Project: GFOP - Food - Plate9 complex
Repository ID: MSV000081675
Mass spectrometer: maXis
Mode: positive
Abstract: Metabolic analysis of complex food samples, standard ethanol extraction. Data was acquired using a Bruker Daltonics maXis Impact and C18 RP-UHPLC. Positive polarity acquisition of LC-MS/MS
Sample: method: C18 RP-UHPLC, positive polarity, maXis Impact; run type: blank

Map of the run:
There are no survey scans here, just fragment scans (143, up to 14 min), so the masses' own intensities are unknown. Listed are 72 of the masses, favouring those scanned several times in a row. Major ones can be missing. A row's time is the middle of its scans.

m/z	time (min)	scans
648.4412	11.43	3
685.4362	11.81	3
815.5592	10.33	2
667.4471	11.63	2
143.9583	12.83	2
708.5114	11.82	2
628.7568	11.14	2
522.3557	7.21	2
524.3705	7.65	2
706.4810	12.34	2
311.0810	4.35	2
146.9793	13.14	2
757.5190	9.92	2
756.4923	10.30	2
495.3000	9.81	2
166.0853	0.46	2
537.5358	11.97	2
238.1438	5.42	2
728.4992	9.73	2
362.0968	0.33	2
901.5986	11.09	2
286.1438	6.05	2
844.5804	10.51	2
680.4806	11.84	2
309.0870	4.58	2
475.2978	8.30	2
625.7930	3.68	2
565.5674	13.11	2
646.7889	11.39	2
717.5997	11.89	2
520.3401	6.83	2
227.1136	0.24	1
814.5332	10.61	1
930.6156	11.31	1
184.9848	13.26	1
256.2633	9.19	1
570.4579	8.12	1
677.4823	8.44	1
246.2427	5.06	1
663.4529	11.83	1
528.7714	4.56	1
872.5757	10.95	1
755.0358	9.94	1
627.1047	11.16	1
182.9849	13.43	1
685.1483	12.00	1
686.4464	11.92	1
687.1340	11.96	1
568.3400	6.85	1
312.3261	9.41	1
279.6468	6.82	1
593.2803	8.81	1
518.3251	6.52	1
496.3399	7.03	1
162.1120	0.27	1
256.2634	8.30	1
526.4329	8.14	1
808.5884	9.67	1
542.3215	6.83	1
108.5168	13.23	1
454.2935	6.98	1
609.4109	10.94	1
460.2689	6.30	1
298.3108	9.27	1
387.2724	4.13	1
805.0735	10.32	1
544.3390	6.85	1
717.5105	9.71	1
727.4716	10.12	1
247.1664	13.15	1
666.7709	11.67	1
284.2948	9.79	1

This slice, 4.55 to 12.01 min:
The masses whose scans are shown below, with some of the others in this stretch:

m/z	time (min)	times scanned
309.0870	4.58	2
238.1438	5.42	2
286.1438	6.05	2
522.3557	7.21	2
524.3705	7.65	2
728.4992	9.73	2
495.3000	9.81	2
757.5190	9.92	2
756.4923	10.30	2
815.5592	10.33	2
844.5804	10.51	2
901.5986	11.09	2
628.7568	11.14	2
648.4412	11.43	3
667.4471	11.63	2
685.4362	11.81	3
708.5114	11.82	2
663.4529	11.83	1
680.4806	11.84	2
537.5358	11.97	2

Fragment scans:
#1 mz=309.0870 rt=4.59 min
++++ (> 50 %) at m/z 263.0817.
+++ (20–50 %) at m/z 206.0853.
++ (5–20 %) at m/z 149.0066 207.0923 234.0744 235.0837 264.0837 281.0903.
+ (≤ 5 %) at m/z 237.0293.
[M+H]+ of C17H12N2O4, probably Flazin, O=C(O)c1cc2c([nH]c3ccccc32)c(-c2ccc(CO)o2)n1.
Structure candidates for C17H12N2O4 [M+H]+, most likely first:
  Flazin, O=C(O)c1cc2c([nH]c3ccccc32)c(-c2ccc(CO)o2)n1: 0.80
  other: 0.20
Assigned peaks:
  263.0817 C16H11N2O2+ (CH2O2 lost)
  281.0903 C16H13N2O3+ (CO lost)

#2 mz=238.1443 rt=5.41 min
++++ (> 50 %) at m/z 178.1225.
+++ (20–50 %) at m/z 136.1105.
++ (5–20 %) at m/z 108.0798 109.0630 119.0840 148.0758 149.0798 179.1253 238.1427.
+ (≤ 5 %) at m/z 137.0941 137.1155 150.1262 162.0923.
Likely formula C13H19NO3 ([M+H]+, ion C13H20NO3+). This scan alone may not settle the call.
Assigned peaks:
  108.0798 C7H10N+
  148.0758 C9H10NO+ (C4H10O2 lost)
  178.1225 C11H16NO+ (C2H4O2 lost)
  238.1427 C13H20NO3+ precursor

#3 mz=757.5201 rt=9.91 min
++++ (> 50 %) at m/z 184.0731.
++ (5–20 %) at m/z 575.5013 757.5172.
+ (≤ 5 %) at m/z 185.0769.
Ion formula probably C41H75NO9P+. The selected precursor is its M+1 isotope peak.

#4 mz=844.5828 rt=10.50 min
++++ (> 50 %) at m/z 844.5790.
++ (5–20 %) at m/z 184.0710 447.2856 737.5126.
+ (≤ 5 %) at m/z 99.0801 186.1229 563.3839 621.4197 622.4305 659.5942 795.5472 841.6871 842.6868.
Ion formula probably C49H83NO8P+. This scan alone may not settle the call.

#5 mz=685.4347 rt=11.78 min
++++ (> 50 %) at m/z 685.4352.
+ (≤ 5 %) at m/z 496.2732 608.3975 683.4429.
Ion formula probably C42H63NaO4P+. This ion alone may not settle the call.

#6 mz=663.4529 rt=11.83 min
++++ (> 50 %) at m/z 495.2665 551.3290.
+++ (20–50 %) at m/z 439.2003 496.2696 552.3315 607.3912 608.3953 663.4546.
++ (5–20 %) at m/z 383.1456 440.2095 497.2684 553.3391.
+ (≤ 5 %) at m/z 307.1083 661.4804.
Level 2: Tris(2,4-di-tert-butylphenyl)phosphate | C42H63O4P | [M+H]+ | CC(C)(C)c1ccc(OP(=O)(Oc2ccc(C(C)(C)C)cc2C(C)(C)C)Oc2ccc(C(C)(C)C)cc2C(C)(C)C)c(C(C)(C)C)c1.
Assigned peaks:
  439.2003 C26H32O4P+
  440.2095 C26H33O4P+•
  495.2665 C30H40O4P+
  551.3290 C34H48O4P+
  553.3391 C34H50O4P+
  607.3912 C38H56O4P+ (C4H8 lost)
  663.4546 C42H64O4P+ precursor

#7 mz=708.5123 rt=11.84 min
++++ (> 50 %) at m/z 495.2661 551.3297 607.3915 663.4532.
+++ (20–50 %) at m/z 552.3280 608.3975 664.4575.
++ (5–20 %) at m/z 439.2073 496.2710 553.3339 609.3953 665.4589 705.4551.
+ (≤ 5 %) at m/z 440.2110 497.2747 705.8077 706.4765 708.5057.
Neutral losses: C2H7N to 663.4532. Tentative formulas, best first: C51H66NO+, score 0.10. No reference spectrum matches.

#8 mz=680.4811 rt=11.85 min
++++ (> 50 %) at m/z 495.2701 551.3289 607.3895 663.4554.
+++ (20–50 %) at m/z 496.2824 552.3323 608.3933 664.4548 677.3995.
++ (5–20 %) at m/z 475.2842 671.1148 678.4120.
Comes out with scan 6, and together they fit one molecule, C42H63O4P, as [M+H]+ there and [M+NH4]+ here. [M+NH4]+ of C42H63O4P, probably Tris(2,4-di-tert-butylphenyl)phosphate, CC(C)(C)c1ccc(OP(=O)(Oc2ccc(C(C)(C)C)cc2C(C)(C)C)Oc2ccc(C(C)(C)C)cc2C(C)(C)C)c(C(C)(C)C)c1.

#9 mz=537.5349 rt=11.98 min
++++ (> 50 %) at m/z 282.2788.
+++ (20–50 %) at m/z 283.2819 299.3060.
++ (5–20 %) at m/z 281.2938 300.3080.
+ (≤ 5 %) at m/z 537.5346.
[M+H]+ of C34H68N2O2; a weak lead is N-[2-(hexadecanoylamino)ethyl]hexadecanamide, CCCCCCCCCCCCCCCC(=O)NCCNC(=O)CCCCCCCCCCCCCCC or something close to it. Class: Fatty Acyls.
Assigned peaks:
  281.2938 C18H37N2+
  282.2788 C18H36NO+
  299.3060 C18H39N2O+
  537.5346 C34H69N2O2+ precursor

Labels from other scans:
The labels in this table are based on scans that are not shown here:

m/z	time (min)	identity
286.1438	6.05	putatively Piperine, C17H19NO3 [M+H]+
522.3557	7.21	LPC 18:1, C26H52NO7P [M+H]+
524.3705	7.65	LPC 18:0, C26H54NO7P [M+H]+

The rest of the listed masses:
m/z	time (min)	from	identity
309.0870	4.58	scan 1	likely Flazin, C17H12N2O4 [M+H]+
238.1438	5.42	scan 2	probably C13H19NO3 [M+H]+
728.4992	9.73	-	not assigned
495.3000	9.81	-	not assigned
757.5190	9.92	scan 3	perhaps an isotope peak of C41H75NO9P+
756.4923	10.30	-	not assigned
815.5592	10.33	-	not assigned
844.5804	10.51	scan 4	tentatively C49H83NO8P+
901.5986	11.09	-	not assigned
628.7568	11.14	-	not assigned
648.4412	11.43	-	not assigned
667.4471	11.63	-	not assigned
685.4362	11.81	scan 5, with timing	probably [M+Na]+ of the molecule that gives 663.4529 (putatively Tris(2,4-di-tert-butylphenyl)phosphate), usually a lab contaminant
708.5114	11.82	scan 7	not assigned
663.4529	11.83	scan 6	putatively Tris(2,4-di-tert-butylphenyl)phosphate, C42H63O4P [M+H]+, usually a lab contaminant
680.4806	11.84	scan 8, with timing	probably [M+NH4]+ of the molecule that gives 663.4529 (putatively Tris(2,4-di-tert-butylphenyl)phosphate), usually a lab contaminant
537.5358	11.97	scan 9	tentatively N-[2-(hexadecanoylamino)ethyl]hexadecanamide or an isomer, C34H68N2O2 [M+H]+, usually a lab contaminant

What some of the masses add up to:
- At 11.83 min, 3 masses probably come from one molecule, putatively Tris(2,4-di-tert-butylphenyl)phosphate (C42H63O4P), usually a lab contaminant: 663.4529 [M+H]+, 685.4362 [M+Na]+ and 680.4806 [M+NH4]+.